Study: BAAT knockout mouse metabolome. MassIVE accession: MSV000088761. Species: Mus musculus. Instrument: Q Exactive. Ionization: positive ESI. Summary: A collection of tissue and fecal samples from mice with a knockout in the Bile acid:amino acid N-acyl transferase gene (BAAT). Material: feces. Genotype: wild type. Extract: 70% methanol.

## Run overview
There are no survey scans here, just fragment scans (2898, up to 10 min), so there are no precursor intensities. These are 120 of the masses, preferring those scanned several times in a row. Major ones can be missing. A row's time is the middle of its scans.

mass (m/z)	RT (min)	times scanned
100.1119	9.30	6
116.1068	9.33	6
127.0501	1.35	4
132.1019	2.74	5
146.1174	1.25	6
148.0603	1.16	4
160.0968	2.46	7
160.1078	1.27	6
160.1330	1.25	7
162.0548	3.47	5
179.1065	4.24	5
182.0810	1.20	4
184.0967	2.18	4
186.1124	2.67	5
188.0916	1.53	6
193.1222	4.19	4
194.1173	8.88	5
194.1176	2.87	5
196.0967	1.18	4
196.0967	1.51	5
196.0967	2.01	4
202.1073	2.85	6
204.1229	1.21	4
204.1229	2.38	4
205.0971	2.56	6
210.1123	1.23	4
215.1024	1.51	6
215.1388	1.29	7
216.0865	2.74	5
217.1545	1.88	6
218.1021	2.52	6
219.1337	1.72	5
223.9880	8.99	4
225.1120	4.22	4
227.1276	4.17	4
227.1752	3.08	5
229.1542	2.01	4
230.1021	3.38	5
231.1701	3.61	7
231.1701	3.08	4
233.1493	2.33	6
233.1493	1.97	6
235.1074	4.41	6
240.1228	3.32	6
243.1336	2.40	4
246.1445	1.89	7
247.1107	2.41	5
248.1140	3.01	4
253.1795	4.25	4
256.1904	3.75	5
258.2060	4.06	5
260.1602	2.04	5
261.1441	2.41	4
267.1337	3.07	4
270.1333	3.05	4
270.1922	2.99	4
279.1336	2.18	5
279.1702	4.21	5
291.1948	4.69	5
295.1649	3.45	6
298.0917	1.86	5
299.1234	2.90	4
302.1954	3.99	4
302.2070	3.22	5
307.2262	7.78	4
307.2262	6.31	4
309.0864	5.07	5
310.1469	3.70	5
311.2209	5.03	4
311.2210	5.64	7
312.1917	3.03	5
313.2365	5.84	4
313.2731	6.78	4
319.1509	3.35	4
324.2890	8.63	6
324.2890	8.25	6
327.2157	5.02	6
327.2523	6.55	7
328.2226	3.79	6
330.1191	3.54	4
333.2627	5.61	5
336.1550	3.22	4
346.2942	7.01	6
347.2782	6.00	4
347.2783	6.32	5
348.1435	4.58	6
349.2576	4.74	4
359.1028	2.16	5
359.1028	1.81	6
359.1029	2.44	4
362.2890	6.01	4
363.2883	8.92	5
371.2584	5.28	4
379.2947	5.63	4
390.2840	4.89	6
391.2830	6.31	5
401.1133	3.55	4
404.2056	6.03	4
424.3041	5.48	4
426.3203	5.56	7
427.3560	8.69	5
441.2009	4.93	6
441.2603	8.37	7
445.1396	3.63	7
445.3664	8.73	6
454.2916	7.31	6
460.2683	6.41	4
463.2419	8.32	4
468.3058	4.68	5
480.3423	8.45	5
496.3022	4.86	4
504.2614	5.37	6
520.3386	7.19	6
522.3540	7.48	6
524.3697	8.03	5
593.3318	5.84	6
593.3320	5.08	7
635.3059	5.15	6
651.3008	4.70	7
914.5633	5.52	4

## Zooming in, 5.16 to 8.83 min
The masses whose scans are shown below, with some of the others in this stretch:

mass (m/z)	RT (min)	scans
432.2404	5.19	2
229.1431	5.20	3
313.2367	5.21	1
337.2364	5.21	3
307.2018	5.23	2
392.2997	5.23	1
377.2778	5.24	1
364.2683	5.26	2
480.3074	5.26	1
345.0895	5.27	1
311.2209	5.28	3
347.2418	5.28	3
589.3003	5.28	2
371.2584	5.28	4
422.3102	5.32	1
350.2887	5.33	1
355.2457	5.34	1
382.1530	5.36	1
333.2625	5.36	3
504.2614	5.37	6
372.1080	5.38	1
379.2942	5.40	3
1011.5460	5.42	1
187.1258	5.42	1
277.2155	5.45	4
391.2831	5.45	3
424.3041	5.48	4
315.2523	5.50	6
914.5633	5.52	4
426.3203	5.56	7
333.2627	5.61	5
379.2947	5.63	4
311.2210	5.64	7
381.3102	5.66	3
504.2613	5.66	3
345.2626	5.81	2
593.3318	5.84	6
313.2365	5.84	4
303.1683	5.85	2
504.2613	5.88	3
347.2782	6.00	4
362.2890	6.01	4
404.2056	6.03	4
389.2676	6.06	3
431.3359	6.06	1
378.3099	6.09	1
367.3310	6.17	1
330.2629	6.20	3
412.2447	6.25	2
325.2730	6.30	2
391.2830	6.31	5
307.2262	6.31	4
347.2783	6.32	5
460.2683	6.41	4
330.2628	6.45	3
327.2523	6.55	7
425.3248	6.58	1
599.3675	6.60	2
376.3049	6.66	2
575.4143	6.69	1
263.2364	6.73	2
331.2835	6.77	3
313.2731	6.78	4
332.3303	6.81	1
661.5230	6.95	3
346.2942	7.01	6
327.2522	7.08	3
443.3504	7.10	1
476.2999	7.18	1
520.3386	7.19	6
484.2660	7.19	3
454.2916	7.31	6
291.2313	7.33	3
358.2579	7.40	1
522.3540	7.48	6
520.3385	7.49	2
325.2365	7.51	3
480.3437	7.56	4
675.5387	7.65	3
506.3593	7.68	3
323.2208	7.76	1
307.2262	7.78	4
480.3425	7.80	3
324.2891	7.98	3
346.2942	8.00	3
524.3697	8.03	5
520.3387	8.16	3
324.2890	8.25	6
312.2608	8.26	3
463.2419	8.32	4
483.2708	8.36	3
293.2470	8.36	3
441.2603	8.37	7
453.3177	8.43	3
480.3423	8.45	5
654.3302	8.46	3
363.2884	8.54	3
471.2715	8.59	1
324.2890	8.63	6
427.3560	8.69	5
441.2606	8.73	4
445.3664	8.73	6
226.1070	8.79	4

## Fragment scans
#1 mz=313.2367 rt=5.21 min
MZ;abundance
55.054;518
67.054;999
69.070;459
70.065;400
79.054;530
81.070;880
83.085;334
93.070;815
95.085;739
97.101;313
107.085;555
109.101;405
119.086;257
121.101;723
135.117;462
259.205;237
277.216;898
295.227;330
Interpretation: Losses from the precursor: H2O to 295.227, 2 H2O to 277.216, 3 H2O to 259.205. Fragments with one fitting formula: 135.117 C10H15+, 121.101 C9H13+, 109.101 C8H13+, 107.085 C8H11+, 97.101 C7H13+, 95.085 C7H11+, 93.070 C7H9+, 83.085 C6H11+, 81.070 C6H9+, 79.054 C6H7+, 70.065 C4H8N+, 69.070 C5H9+, 67.054 C5H7+, 55.054 C4H7+. Commonly read as 70.065 (proline immonium), though other structures fit. Formula: undetermined. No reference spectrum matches.

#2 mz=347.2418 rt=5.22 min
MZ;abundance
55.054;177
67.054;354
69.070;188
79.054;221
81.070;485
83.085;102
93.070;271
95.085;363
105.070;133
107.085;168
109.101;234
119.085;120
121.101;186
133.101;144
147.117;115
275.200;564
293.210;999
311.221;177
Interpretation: C18H35O6+; most likely C18H34O6 as [M+H]+. No structure assigned.
Fragment ions:
- 311.221 = C18H31O4+ (loss of 2 H2O)
- 293.210 = C18H29O3+ (loss of 3 H2O)
- 275.200 = C18H27O2+
- 147.117 = C11H15+
- 133.101 = C10H13+
- 121.101 = C9H13+
- 119.085 = C9H11+
- 109.101 = C8H13+
- 107.085 = C8H11+
- 105.070 = C8H9+
- 95.085 = C7H11+
- 93.070 = C7H9+
- 83.085 = C6H11+
- 81.070 = C6H9+
- 79.054 = C6H7+
- 69.070 = C5H9+
- 67.054 = C5H7+
- 55.054 = C4H7+

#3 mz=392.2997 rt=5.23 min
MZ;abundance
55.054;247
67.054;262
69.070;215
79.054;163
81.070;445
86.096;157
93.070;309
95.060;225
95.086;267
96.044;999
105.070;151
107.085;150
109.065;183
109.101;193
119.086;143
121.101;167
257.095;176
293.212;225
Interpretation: Tentative composition C20H42NO6+. This ion alone may not settle the call.
Fragment ions:
- 121.101 = C9H13+
- 119.086 = C9H11+
- 109.101 = C8H13+
- 109.065 = C7H9O+
- 107.085 = C8H11+
- 105.070 = C8H9+
- 96.044 = C5H6NO+
- 95.086 = C7H11+
- 93.070 = C7H9+
- 86.096 = C5H12N+
- 81.070 = C6H9+
- 79.054 = C6H7+
- 69.070 = C5H9+
- 67.054 = C5H7+
- 55.054 = C4H7+

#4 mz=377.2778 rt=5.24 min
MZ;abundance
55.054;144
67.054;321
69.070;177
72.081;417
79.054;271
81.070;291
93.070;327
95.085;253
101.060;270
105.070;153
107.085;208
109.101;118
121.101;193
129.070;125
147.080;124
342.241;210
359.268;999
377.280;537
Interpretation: Tentative composition C22H37N2O3+. The call may need more than this one scan.
Fragment ions:
- 377.280 = C22H37N2O3+ precursor
- 359.268 = C22H35N2O2+ (loss of H2O)
- 342.241 = C22H32NO2+ (loss of H2O + NH3)
- 147.080 = C10H11O+
- 129.070 = C10H9+
- 121.101 = C9H13+
- 109.101 = C8H13+
- 107.085 = C8H11+
- 105.070 = C8H9+
- 101.060 = C5H9O2+
- 95.085 = C7H11+
- 93.070 = C7H9+
- 81.070 = C6H9+
- 79.054 = C6H7+
- 72.081 = C4H10N+
- 69.070 = C5H9+
- 67.054 = C5H7+
- 55.054 = C4H7+

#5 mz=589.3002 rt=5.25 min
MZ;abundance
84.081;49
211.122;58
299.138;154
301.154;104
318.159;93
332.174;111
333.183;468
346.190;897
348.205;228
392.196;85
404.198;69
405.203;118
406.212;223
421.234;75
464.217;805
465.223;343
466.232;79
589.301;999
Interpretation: C33H41N4O6+; most likely C33H40N4O6 as [M+H]+. No structure assigned.
Possible structures for C33H40N4O6 [M+H]+ (probability):
- CC=C1C(=CC2=NC(=Cc3[nH]c(CC4NC(=O)C(CC)=C4C)c(C)c3CCC(=O)O)C(CCC(=O)O)=C2C)NC(=O)C1C (in silico) 0.10
- other 0.90
Fragment ions:
- 589.301 = C33H41N4O6+ precursor
- 466.232 = C26H32N3O5+
- 465.223 = C26H31N3O5+•
- 464.217 = C26H30N3O5+
- 421.234 = C22H33N2O6+
- 406.212 = C24H28N3O3+
- 405.203 = C24H27N3O3+•
- 392.196 = C23H26N3O3+
- 348.205 = C19H28N2O4+•
- 346.190 = C22H24N3O+
- 333.183 = C21H23N3O+•
- 332.174 = C21H22N3O+
- 318.159 = C20H20N3O+
- 301.154 = C17H21N2O3+
- 299.138 = C17H19N2O3+
- 211.122 = C14H15N2+
- 84.081 = C5H10N+

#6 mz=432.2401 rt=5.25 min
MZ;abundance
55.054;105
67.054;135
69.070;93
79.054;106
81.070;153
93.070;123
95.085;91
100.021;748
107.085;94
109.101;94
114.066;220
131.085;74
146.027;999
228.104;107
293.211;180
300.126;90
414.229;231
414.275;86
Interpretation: Tentative composition C21H38NO6S+. A better scan would help confirm this.
Fragment ions:
- 414.229 = C21H36NO5S+ (loss of H2O)
- 300.126 = C14H22NO4S+
- 293.211 = C18H29O3+
- 228.104 = C11H18NO2S+
- 146.027 = C5H8NO2S+
- 131.085 = C10H11+
- 109.101 = C8H13+
- 107.085 = C8H11+
- 100.021 = C4H6NS+
- 95.085 = C7H11+
- 93.070 = C7H9+
- 81.070 = C6H9+
- 79.054 = C6H7+
- 69.070 = C5H9+
- 67.054 = C5H7+
- 55.054 = C4H7+

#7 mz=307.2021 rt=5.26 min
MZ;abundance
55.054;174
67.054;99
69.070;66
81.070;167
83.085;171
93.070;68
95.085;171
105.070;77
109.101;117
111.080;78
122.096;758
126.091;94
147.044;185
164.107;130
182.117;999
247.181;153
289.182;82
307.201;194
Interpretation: Tentative composition C17H27N2O3+.
Fragment ions:
- 307.201 = C17H27N2O3+ precursor
- 247.181 = C15H23N2O+ (loss of C2H4O2)
- 182.117 = C10H16NO2+
- 164.107 = C10H14NO+
- 147.044 = C9H7O2+
- 126.091 = C7H12NO+
- 122.096 = C8H12N+
- 111.080 = C7H11O+
- 109.101 = C8H13+
- 105.070 = C8H9+
- 95.085 = C7H11+
- 93.070 = C7H9+
- 83.085 = C6H11+
- 81.070 = C6H9+
- 69.070 = C5H9+
- 67.054 = C5H7+
- 55.054 = C4H7+

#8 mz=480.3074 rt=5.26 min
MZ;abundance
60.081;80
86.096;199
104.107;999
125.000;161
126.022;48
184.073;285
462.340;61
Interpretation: Likely the lipid LPC 15:1 (C23H46NO7P, [M+H]+).
Fragment ions:
- 184.073 = C5H15NO4P+
- 125.000 = C2H6O4P+
- 104.107 = C5H14NO+
- 86.096 = C5H12N+
- 60.081 = C3H10N+

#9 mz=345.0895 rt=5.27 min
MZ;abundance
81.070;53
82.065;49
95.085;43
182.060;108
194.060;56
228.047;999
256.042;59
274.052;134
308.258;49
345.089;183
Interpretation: C17H17N2O4S+; most likely C17H16N2O4S as [M+H]+. No structure assigned.
Fragment ions:
- 345.089 = C17H17N2O4S+ precursor
- 274.052 = C14H12NO3S+ (loss of C3H5NO)
- 256.042 = C14H10NO2S+ (loss of C3H7NO2)
- 228.047 = C13H10NOS+
- 194.060 = C13H8NO+
- 182.060 = C12H8NO+
- 95.085 = C7H11+
- 82.065 = C5H8N+
- 81.070 = C6H9+

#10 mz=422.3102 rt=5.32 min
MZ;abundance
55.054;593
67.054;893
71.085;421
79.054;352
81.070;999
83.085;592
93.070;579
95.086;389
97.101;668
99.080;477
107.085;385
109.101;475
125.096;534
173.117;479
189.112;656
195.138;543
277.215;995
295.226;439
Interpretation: Likely the lipid MG 18:1;O3 (C21H40O7, [M+NH4]+).
Fragment ions:
- 295.226 = C18H31O3+
- 277.215 = C18H29O2+
- 195.138 = C12H19O2+
- 189.112 = C9H17O4+
- 173.117 = C9H17O3+
- 125.096 = C8H13O+
- 109.101 = C8H13+
- 107.085 = C8H11+
- 99.080 = C6H11O+
- 97.101 = C7H13+
- 95.086 = C7H11+
- 93.070 = C7H9+
- 83.085 = C6H11+
- 81.070 = C6H9+
- 79.054 = C6H7+
- 71.085 = C5H11+
- 67.054 = C5H7+
- 55.054 = C4H7+

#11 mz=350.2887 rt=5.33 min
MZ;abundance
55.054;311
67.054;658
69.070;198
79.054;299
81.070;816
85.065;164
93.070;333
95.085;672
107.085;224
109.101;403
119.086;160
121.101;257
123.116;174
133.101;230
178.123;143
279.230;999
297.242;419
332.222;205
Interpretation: C18H40NO5+; most likely C18H36O5 as [M+NH4]+. No structure assigned. Likely class: Fatty Acyls.
Possible structures for C18H36O5 [M+NH4]+ (probability):
- Isophloionolic acid, O=C(O)CCCCCCCC(O)C(O)CCCCCCCCO 0.19
- other 0.81
Fragment ions:
- 297.242 = C18H33O3+ (loss of 2 H2O + NH3)
- 178.123 = C11H16NO+
- 133.101 = C10H13+
- 123.116 = C9H15+
- 121.101 = C9H13+
- 119.086 = C9H11+
- 109.101 = C8H13+
- 107.085 = C8H11+
- 95.085 = C7H11+
- 93.070 = C7H9+
- 85.065 = C5H9O+
- 81.070 = C6H9+
- 79.054 = C6H7+
- 69.070 = C5H9+
- 67.054 = C5H7+
- 55.054 = C4H7+

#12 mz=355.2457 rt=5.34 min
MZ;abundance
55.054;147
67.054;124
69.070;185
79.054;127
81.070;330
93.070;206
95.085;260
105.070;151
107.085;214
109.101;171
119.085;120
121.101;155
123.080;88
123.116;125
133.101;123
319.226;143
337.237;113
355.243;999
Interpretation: Level 3: C20H34O5 | [M+H]+ | CC1CCC2(CO)C(C(=O)O)=CCCC2C1(C)CCC(CO)CCO or isomer.
Fragment ions:
- 355.243 = C20H35O5+ precursor
- 133.101 = C10H13+
- 123.116 = C9H15+
- 121.101 = C9H13+
- 119.085 = C9H11+
- 109.101 = C8H13+
- 107.085 = C8H11+
- 105.070 = C8H9+
- 95.085 = C7H11+
- 93.070 = C7H9+
- 81.070 = C6H9+
- 79.054 = C6H7+
- 69.070 = C5H9+
- 67.054 = C5H7+
- 55.054 = C4H7+

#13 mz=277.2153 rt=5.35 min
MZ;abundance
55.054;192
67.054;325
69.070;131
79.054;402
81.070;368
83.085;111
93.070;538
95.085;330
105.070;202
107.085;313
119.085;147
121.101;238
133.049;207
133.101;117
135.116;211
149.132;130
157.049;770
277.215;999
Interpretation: Ion formula C18H29O2+; adduct and structure open.
Fragment ions:
- 277.215 = C18H29O2+ precursor
- 149.132 = C11H17+
- 135.116 = C10H15+
- 133.101 = C10H13+
- 121.101 = C9H13+
- 119.085 = C9H11+
- 107.085 = C8H11+
- 105.070 = C8H9+
- 95.085 = C7H11+
- 93.070 = C7H9+
- 83.085 = C6H11+
- 81.070 = C6H9+
- 79.054 = C6H7+
- 69.070 = C5H9+
- 67.054 = C5H7+
- 55.054 = C4H7+

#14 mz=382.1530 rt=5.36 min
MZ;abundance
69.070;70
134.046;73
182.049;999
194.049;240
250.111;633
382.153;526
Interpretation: [M+H]+ of C16H23N5O4S, probably CSc1nc(NCC=C(C)C)c2ncn(C3OC(CO)C(O)C3O)c2n1. Likely class: Purine nucleosides.
Possible structures for C16H23N5O4S [M+H]+ (probability):
- CSc1nc(NCC=C(C)C)c2ncn(C3OC(CO)C(O)C3O)c2n1 0.78
- other 0.22
Fragment ions:
- 382.153 = C16H24N5O4S+ precursor
- 250.111 = C11H16N5S+ from *n1cnc2c(NCC=C(C)C)nc(SC)nc21
- 194.049 = C7H8N5S+
- 182.049 = C6H8N5S+
- 134.046 = C5H4N5+
- 69.070 = C5H9+ from *CC=C(C)C

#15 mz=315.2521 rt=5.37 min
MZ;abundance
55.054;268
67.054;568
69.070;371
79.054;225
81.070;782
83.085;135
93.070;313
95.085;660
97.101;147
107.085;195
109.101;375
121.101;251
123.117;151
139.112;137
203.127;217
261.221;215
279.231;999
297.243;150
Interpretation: Tentatively the lipid FA 18:1;O2 (C18H34O4, [M+H]+).
Fragment ions:
- 297.243 = C18H33O3+ (loss of H2O)
- 279.231 = C18H31O2+ (loss of 2 H2O)
- 261.221 = C18H29O+ (loss of 3 H2O)
- 203.127 = C10H19O4+
- 139.112 = C9H15O+
- 123.117 = C9H15+
- 121.101 = C9H13+
- 109.101 = C8H13+
- 107.085 = C8H11+
- 97.101 = C7H13+
- 95.085 = C7H11+
- 93.070 = C7H9+
- 83.085 = C6H11+
- 81.070 = C6H9+
- 79.054 = C6H7+
- 69.070 = C5H9+
- 67.054 = C5H7+
- 55.054 = C4H7+

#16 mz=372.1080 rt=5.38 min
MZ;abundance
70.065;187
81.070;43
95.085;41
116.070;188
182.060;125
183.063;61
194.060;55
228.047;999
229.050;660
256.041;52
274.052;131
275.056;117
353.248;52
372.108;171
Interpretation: Tentative composition C19H19N2O4S+. What was isolated is the M+1 isotope of that ion.

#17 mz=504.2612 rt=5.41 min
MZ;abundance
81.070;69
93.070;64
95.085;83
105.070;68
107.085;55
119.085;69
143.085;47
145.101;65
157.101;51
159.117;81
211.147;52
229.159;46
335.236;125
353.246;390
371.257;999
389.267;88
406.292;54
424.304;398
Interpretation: Ion formula C24H42NO8S+; adduct and structure open. Some main peaks are unassigned, so the spectrum may be mixed.

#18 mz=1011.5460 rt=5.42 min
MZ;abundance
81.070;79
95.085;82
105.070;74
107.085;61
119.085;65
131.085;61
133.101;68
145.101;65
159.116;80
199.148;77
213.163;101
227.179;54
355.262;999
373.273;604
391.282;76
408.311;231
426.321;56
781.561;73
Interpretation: Fragments with one fitting formula: 159.116 C12H15+, 145.101 C11H13+, 133.101 C10H13+, 131.085 C10H11+, 119.085 C9H11+, 107.085 C8H11+, 105.070 C8H9+, 95.085 C7H11+, 81.070 C6H9+. Formula: undetermined. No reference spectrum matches.

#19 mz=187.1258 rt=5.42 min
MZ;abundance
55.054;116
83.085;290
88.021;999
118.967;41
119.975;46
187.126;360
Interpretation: [M+H]+ of C9H18N2S, probably 3-cyclohexyl-1,1-dimethylthiourea, CN(C)C(=S)NC1CCCCC1.
Possible structures for C9H18N2S [M+H]+ (probability):
- 3-cyclohexyl-1,1-dimethylthiourea, CN(C)C(=S)NC1CCCCC1 0.73
- other 0.27
Fragment ions:
- 187.126 = C9H19N2S+ precursor
- 88.021 = C3H6NS+ (loss of C6H13N)
- 83.085 = C6H11+ from *C1CCCCC1
- 55.054 = C4H7+

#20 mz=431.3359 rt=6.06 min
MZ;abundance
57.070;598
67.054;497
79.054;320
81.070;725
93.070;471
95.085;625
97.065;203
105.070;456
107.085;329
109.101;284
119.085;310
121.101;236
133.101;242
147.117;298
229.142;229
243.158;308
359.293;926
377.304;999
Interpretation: C24H47O6+; most likely C24H46O6 as [M+H]+. No structure assigned.
Fragment ions:
- 377.304 = C24H41O3+ (loss of 3 H2O)
- 359.293 = C24H39O2+
- 243.158 = C13H23O4+
- 229.142 = C12H21O4+
- 147.117 = C11H15+
- 133.101 = C10H13+
- 121.101 = C9H13+
- 119.085 = C9H11+
- 109.101 = C8H13+
- 107.085 = C8H11+
- 105.070 = C8H9+
- 97.065 = C6H9O+
- 95.085 = C7H11+
- 93.070 = C7H9+
- 81.070 = C6H9+
- 79.054 = C6H7+
- 67.054 = C5H7+
- 57.070 = C4H9+

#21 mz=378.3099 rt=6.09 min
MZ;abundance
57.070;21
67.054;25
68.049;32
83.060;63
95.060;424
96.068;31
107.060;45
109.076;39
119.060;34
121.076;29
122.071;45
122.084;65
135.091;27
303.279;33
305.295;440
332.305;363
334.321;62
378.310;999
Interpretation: Formula C22H39N3O2 ([M+H]+), rings plus double bonds: 5. No structure assigned.
Fragment ions:
- 378.310 = C22H40N3O2+ precursor
- 334.321 = C21H40N3+ (loss of CO2)
- 332.305 = C21H38N3+ (loss of CH2O2)
- 305.295 = C20H37N2+ (loss of C2H3NO2)
- 303.279 = C20H35N2+ (loss of C2H5NO2)
- 135.091 = C8H11N2+
- 122.084 = C7H10N2+•
- 122.071 = C6H8N3+
- 121.076 = C7H9N2+
- 119.060 = C7H7N2+
- 109.076 = C6H9N2+
- 107.060 = C6H7N2+
- 95.060 = C5H7N2+
- 83.060 = C4H7N2+
- 68.049 = C4H6N+
- 67.054 = C5H7+
- 57.070 = C4H9+

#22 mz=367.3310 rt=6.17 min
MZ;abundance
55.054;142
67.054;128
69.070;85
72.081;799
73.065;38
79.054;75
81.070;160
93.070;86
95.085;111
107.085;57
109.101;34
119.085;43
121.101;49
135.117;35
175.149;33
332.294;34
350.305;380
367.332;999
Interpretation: C22H43N2O2+; most likely C22H42N2O2 as [M+H]+. No structure assigned.
Fragment ions:
- 367.332 = C22H43N2O2+ precursor
- 350.305 = C22H40NO2+ (loss of NH3)
- 332.294 = C22H38NO+ (loss of H2O + NH3)
- 135.117 = C10H15+
- 121.101 = C9H13+
- 119.085 = C9H11+
- 109.101 = C8H13+
- 107.085 = C8H11+
- 95.085 = C7H11+
- 93.070 = C7H9+
- 81.070 = C6H9+
- 79.054 = C6H7+
- 73.065 = C4H9O+
- 72.081 = C4H10N+
- 69.070 = C5H9+
- 67.054 = C5H7+
- 55.054 = C4H7+

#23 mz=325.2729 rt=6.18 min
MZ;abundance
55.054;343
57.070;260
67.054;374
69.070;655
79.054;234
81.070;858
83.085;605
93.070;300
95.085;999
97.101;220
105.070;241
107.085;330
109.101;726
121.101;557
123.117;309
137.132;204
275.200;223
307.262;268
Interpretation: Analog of FA 18:1; mass difference +42.0106, +C2H2O. (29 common, 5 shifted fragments) Ion C20H37O3+, neutral C20H36O3. Treat the relationship as a lead only.
Fragment ions:
- 307.262 = C20H35O2+ (loss of H2O)
- 137.132 = C10H17+
- 123.117 = C9H15+
- 121.101 = C9H13+
- 109.101 = C8H13+
- 107.085 = C8H11+
- 97.101 = C7H13+
- 95.085 = C7H11+
- 93.070 = C7H9+
- 83.085 = C6H11+
- 81.070 = C6H9+
- 79.054 = C6H7+
- 69.070 = C5H9+
- 67.054 = C5H7+
- 57.070 = C4H9+
- 55.054 = C4H7+

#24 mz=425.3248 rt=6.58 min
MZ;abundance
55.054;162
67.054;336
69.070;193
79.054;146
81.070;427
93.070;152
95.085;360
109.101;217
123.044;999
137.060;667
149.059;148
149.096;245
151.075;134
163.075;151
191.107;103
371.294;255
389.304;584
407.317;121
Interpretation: C25H45O5+; most likely C25H44O5 as [M+H]+. No structure assigned.
Fragment ions:
- 389.304 = C25H41O3+ (loss of 2 H2O)
- 371.294 = C25H39O2+ (loss of 3 H2O)
- 191.107 = C12H15O2+
- 163.075 = C10H11O2+
- 151.075 = C9H11O2+
- 149.096 = C10H13O+
- 149.059 = C9H9O2+
- 137.060 = C8H9O2+
- 123.044 = C7H7O2+
- 109.101 = C8H13+
- 95.085 = C7H11+
- 93.070 = C7H9+
- 81.070 = C6H9+
- 79.054 = C6H7+
- 69.070 = C5H9+
- 67.054 = C5H7+
- 55.054 = C4H7+

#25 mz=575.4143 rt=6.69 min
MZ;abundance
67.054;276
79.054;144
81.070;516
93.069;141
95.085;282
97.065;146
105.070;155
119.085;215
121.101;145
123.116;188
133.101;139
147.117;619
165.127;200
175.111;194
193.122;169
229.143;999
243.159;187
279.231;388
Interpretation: C31H59O9+; most likely C31H58O9 as [M+H]+. No structure assigned.
Fragment ions:
- 279.231 = C18H31O2+
- 243.159 = C13H23O4+
- 229.143 = C12H21O4+
- 193.122 = C12H17O2+
- 175.111 = C12H15O+
- 165.127 = C11H17O+
- 147.117 = C11H15+
- 133.101 = C10H13+
- 123.116 = C9H15+
- 121.101 = C9H13+
- 119.085 = C9H11+
- 105.070 = C8H9+
- 97.065 = C6H9O+
- 95.085 = C7H11+
- 93.069 = C7H9+
- 81.070 = C6H9+
- 79.054 = C6H7+
- 67.054 = C5H7+

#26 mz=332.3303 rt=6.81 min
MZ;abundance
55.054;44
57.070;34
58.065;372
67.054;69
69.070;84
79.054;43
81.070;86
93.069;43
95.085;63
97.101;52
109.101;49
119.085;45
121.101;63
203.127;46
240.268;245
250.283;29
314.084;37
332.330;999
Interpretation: Ion formula C23H42N+; adduct and structure open.
Fragment ions:
- 332.330 = C23H42N+ precursor
- 240.268 = C16H34N+ (loss of C7H8)
- 121.101 = C9H13+
- 119.085 = C9H11+
- 109.101 = C8H13+
- 97.101 = C7H13+
- 95.085 = C7H11+
- 93.069 = C7H9+
- 81.070 = C6H9+
- 79.054 = C6H7+
- 69.070 = C5H9+
- 67.054 = C5H7+
- 58.065 = C3H8N+
- 57.070 = C4H9+
- 55.054 = C4H7+

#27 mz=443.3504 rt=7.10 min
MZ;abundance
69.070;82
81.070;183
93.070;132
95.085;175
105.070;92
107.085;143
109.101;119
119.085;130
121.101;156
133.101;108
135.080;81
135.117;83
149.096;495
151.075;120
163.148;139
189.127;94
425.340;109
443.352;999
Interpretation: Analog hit: 11-oxo-alpha-amyrin | CC1CCC2(C)CCC3(C)C(=CC(=O)C4C5(C)CCC(O)C(C)(C)C5CCC43C)C2C1C | [M+H]+ | delta +1.9793 | +O -CH2. (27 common, 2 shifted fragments) Ion C29H47O3+, neutral C29H46O3. The scaffold is a hypothesis.
Fragment ions:
- 443.352 = C29H47O3+ precursor
- 189.127 = C13H17O+
- 163.148 = C12H19+
- 151.075 = C9H11O2+
- 149.096 = C10H13O+
- 135.117 = C10H15+
- 135.080 = C9H11O+
- 133.101 = C10H13+
- 121.101 = C9H13+
- 119.085 = C9H11+
- 109.101 = C8H13+
- 107.085 = C8H11+
- 105.070 = C8H9+
- 95.085 = C7H11+
- 93.070 = C7H9+
- 81.070 = C6H9+
- 69.070 = C5H9+

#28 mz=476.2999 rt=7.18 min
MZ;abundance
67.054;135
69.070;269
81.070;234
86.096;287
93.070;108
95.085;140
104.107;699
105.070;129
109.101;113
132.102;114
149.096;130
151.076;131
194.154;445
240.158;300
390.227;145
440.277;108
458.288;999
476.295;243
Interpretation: Tentative composition C27H42NO6+. A better scan would help confirm this.
Fragment ions:
- 476.295 = C27H42NO6+ precursor
- 458.288 = C27H40NO5+ (loss of H2O)
- 390.227 = C22H32NO5+ (loss of C5H10O)
- 240.158 = C13H22NO3+
- 194.154 = C12H20NO+
- 151.076 = C9H11O2+
- 149.096 = C10H13O+
- 132.102 = C6H14NO2+
- 109.101 = C8H13+
- 105.070 = C8H9+
- 104.107 = C5H14NO+
- 95.085 = C7H11+
- 93.070 = C7H9+
- 86.096 = C5H12N+
- 81.070 = C6H9+
- 69.070 = C5H9+
- 67.054 = C5H7+

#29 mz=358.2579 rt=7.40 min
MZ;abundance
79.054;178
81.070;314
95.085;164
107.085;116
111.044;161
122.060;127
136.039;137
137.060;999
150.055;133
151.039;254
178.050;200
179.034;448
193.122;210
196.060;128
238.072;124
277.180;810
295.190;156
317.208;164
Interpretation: C19H36NO5+; most likely C19H32O5 as [M+NH4]+. No structure assigned.
Possible structures for C19H32O5 [M+NH4]+ (probability):
- COC(=O)CCCCCCCCCCC1(OC)OC(=O)C(C)=C1C 0.24
- other 0.76
Fragment ions:
- 295.190 = C17H27O4+
- 277.180 = C17H25O3+
- 193.122 = C12H17O2+
- 151.039 = C8H7O3+
- 150.055 = C8H8NO2+
- 137.060 = C8H9O2+
- 111.044 = C6H7O2+
- 107.085 = C8H11+
- 95.085 = C7H11+
- 81.070 = C6H9+
- 79.054 = C6H7+

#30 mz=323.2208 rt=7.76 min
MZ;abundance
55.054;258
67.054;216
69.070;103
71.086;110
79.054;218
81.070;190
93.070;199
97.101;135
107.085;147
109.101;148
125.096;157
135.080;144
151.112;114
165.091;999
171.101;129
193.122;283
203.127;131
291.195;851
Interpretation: Ion formula C19H31O4+; adduct and structure open.
Fragment ions:
- 291.195 = C18H27O3+ (loss of CH4O)
- 203.127 = C10H19O4+
- 193.122 = C12H17O2+
- 171.101 = C9H15O3+
- 165.091 = C10H13O2+
- 151.112 = C10H15O+
- 135.080 = C9H11O+
- 125.096 = C8H13O+
- 109.101 = C8H13+
- 107.085 = C8H11+
- 97.101 = C7H13+
- 93.070 = C7H9+
- 81.070 = C6H9+
- 79.054 = C6H7+
- 71.086 = C5H11+
- 69.070 = C5H9+
- 67.054 = C5H7+
- 55.054 = C4H7+

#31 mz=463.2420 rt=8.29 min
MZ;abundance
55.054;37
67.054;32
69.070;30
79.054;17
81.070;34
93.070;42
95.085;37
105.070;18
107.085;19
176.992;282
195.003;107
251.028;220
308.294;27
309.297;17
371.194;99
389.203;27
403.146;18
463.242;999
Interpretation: Likely the lipid LPG O-14:1 (C20H41O8P, [M+Na]+).
Fragment ions:
- 463.242 = C20H41NaO8P+ precursor
- 371.194 = C17H33NaO5P+ (loss of C3H8O3)
- 251.028 = C6H13NaO7P+
- 195.003 = C3H9NaO6P+
- 176.992 = C3H7NaO5P+
- 107.085 = C8H11+
- 105.070 = C8H9+
- 95.085 = C7H11+
- 93.070 = C7H9+
- 81.070 = C6H9+
- 79.054 = C6H7+
- 69.070 = C5H9+
- 67.054 = C5H7+
- 55.054 = C4H7+

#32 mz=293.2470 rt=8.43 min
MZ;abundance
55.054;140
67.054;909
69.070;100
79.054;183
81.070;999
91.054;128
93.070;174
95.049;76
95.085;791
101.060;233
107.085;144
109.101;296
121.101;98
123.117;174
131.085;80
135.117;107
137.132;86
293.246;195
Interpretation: Tentatively the lipid FA 18:3 methyl ester (C19H32O2, [M+H]+).
Fragment ions:
- 293.246 = C19H33O2+ precursor
- 137.132 = C10H17+
- 135.117 = C10H15+
- 131.085 = C10H11+
- 123.117 = C9H15+
- 121.101 = C9H13+
- 109.101 = C8H13+
- 107.085 = C8H11+
- 101.060 = C5H9O2+
- 95.085 = C7H11+
- 95.049 = C6H7O+
- 93.070 = C7H9+
- 91.054 = C7H7+
- 81.070 = C6H9+
- 79.054 = C6H7+
- 69.070 = C5H9+
- 67.054 = C5H7+
- 55.054 = C4H7+

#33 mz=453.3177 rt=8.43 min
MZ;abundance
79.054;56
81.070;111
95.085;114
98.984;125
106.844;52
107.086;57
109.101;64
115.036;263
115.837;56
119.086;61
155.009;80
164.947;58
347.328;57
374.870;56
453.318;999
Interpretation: C24H46NaO6+; most likely C24H46O6 as [M+Na]+. No structure assigned.
Possible structures for C24H46O6 [M+Na]+ (probability):
- 3-(2,3-dihydroxypropoxy)-1,2-dihydroxyhenicos-12-en-4-one, CCCCCCCCC=CCCCCCCCC(=O)C(OCC(O)CO)C(O)CO 0.13
- 1,3-dihydroxypropan-2-yl (3R)-3-acetyloxynonadecanoate, CCCCCCCCCCCCCCCCC(CC(=O)OC(CO)CO)OC(C)=O 0.06
- CCC(C)CCCCCCCCCCCCC(CC(=O)OC(CO)CO)OC(C)=O 0.04
- other 0.77
Fragment ions:
- 453.318 = C24H46NaO6+ precursor
- 347.328 = C22H44NaO+
- 119.086 = C9H11+
- 115.036 = C3H8NaO3+
- 109.101 = C8H13+
- 107.086 = C8H11+
- 95.085 = C7H11+
- 81.070 = C6H9+
- 79.054 = C6H7+

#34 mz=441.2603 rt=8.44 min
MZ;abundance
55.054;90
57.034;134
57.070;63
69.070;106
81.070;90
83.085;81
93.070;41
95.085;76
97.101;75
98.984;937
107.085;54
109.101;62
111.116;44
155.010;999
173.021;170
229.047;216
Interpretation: Appears at about the same time as scan 31, and together they fit one molecule, C20H41O8P, as [M+Na]+ there and [M+H]+ here. Tentatively the lipid LPG O-14:1 (C20H41O8P, [M+H]+).
Fragment ions:
- 229.047 = C6H14O7P+
- 173.021 = C3H10O6P+
- 155.010 = C3H8O5P+
- 111.116 = C8H15+
- 109.101 = C8H13+
- 107.085 = C8H11+
- 98.984 = H4O4P+
- 97.101 = C7H13+
- 95.085 = C7H11+
- 93.070 = C7H9+
- 83.085 = C6H11+
- 81.070 = C6H9+
- 69.070 = C5H9+
- 57.070 = C4H9+
- 57.034 = C3H5O+
- 55.054 = C4H7+

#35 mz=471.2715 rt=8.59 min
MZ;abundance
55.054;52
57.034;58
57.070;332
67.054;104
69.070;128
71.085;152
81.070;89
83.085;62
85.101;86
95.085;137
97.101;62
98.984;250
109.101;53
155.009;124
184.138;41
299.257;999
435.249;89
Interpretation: Lipid LPG 15:0 (C21H43O9P, [M+H]+); chains and positions are not fixed.
Fragment ions:
- 435.249 = C21H40O7P+ (loss of 2 H2O)
- 299.257 = C18H35O3+
- 155.009 = C3H8O5P+
- 109.101 = C8H13+
- 98.984 = H4O4P+
- 97.101 = C7H13+
- 95.085 = C7H11+
- 85.101 = C6H13+
- 83.085 = C6H11+
- 81.070 = C6H9+
- 71.085 = C5H11+
- 69.070 = C5H9+
- 67.054 = C5H7+
- 57.070 = C4H9+
- 57.034 = C3H5O+
- 55.054 = C4H7+

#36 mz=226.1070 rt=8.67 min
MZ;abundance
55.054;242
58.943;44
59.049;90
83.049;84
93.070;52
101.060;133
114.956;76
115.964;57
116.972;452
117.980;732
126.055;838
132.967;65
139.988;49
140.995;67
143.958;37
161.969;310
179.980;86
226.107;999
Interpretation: Tentative composition C11H16NO4+.

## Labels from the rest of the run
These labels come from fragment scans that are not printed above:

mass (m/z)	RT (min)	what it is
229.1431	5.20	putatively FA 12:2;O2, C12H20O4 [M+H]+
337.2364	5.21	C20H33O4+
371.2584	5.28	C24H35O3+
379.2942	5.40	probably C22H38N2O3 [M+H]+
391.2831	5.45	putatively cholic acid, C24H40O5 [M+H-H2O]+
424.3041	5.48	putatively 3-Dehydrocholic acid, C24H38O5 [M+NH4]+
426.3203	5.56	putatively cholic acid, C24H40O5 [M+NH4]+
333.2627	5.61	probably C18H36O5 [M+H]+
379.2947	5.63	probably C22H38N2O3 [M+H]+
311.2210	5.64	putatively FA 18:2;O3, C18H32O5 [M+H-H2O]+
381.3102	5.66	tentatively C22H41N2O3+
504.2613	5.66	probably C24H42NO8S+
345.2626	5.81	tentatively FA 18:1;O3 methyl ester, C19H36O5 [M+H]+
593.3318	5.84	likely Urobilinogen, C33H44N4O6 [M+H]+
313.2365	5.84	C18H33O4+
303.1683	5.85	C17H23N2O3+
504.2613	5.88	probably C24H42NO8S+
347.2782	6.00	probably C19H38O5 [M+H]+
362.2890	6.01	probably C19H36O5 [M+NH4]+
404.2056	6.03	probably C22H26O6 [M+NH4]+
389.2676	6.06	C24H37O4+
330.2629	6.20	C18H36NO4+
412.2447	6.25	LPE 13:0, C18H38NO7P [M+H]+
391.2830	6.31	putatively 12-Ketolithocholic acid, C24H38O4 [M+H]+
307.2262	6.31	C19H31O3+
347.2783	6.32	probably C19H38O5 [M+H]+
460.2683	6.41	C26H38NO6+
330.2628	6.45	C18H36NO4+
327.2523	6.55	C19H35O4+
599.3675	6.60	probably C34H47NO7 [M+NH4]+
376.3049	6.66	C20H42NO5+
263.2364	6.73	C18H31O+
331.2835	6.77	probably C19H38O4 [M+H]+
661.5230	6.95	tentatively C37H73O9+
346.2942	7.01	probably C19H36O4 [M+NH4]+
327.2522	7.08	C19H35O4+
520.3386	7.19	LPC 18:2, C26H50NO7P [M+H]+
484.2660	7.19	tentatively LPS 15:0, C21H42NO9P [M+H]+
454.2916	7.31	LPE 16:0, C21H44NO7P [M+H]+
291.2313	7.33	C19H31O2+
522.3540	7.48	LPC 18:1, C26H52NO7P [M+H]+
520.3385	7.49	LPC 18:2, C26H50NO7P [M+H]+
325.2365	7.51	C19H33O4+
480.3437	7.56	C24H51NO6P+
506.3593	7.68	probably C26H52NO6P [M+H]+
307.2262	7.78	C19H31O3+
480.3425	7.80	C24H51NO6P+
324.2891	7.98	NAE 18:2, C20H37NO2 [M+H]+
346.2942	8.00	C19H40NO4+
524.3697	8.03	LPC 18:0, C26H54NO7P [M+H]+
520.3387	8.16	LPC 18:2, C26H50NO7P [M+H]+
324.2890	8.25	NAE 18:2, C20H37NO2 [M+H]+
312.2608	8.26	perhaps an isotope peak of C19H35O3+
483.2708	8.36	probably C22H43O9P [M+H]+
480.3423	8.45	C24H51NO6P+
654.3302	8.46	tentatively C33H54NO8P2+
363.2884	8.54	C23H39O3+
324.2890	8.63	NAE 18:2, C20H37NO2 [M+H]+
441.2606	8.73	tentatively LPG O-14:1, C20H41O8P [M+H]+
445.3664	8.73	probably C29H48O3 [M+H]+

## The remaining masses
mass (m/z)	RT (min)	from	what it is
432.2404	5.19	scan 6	tentatively C21H38NO6S+
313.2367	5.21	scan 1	unknown
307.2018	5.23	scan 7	tentatively C17H27N2O3+
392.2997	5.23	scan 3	tentatively C20H42NO6+
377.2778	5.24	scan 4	tentatively C22H37N2O3+
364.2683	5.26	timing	probably [M+NH4]+ of the molecule that gives 347.2418 (C18H34O6)
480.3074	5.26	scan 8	likely LPC 15:1, C23H46NO7P [M+H]+
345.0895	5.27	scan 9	probably C17H16N2O4S [M+H]+
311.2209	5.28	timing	probably [M+H-2H2O]+ of the molecule that gives 347.2418 (C18H34O6)
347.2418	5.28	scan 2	probably C18H34O6 [M+H]+
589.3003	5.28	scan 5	probably C33H40N4O6 [M+H]+
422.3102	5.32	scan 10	likely MG 18:1;O3, C21H40O7 [M+NH4]+
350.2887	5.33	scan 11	probably C18H36O5 [M+NH4]+
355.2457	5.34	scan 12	tentatively CC1CCC2(CO)C(C(=O)O)=CCCC2C1(C)CCC(CO)CCO or an isomer, C20H34O5 [M+H]+
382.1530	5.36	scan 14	likely CSc1nc(NCC=C(C)C)c2ncn(C3OC(CO)C(O)C3O)c2n1, C16H23N5O4S [M+H]+
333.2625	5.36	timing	probably [M+H]+ of the molecule that gives 350.2887 (C18H36O5)
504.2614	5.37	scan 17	probably C24H42NO8S+ (the spectrum may be mixed)
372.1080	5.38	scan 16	perhaps an isotope peak of C19H19N2O4S+
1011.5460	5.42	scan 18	unknown
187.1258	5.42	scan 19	likely 3-cyclohexyl-1,1-dimethylthiourea, C9H18N2S [M+H]+
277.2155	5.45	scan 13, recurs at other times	C18H29O2+ (perhaps background, or a peak's tail)
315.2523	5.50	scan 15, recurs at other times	tentatively FA 18:1;O2, C18H34O4 [M+H]+ (perhaps background, or a peak's tail)
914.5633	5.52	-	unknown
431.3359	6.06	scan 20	probably C24H46O6 [M+H]+
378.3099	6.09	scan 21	probably C22H39N3O2 [M+H]+
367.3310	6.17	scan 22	probably C22H42N2O2 [M+H]+
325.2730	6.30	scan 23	C20H37O3+
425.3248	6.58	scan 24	probably C25H44O5 [M+H]+
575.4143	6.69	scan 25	probably C31H58O9 [M+H]+
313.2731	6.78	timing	probably [M+H-H2O]+ of the molecule that gives 331.2835 (C19H38O4)
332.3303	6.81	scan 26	C23H42N+
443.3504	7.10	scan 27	probably C29H46O3 [M+H]+
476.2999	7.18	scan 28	tentatively C27H42NO6+
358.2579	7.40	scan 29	probably C19H32O5 [M+NH4]+
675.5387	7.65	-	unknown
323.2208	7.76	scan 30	C19H31O4+
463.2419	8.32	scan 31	likely LPG O-14:1, C20H41O8P [M+Na]+
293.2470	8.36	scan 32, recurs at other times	tentatively FA 18:3 methyl ester, C19H32O2 [M+H]+ (perhaps background, or a peak's tail)
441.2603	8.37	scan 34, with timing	probably [M+H]+ of the molecule that gives 463.2419 (likely LPG O-14:1)
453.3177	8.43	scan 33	probably C24H46O6 [M+Na]+
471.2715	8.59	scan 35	LPG 15:0, C21H43O9P [M+H]+
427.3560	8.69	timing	probably [M+H-H2O]+ of the molecule that gives 445.3664 (C29H48O3)
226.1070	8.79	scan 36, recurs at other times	tentatively C11H16NO4+ (perhaps background, or a peak's tail)

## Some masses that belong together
- At 5.28 min, 3 masses probably come from one molecule, C18H34O6: 347.2418 [M+H]+, 364.2683 [M+NH4]+ and 311.2209 [M+H-2H2O]+.
- At 5.33 min, 2 masses probably come from one molecule, C18H36O5: 350.2887 [M+NH4]+ and 333.2625 [M+H]+.
- At 6.77 min, 2 masses probably come from one molecule, C19H38O4: 331.2835 [M+H]+ and 313.2731 [M+H-H2O]+.
- At 8.32 min, 2 masses probably come from one molecule, likely LPG O-14:1 (C20H41O8P): 463.2419 [M+Na]+ and 441.2603 [M+H]+.
- At 8.73 min, 2 masses probably come from one molecule, C29H48O3: 445.3664 [M+H]+ and 427.3560 [M+H-H2O]+.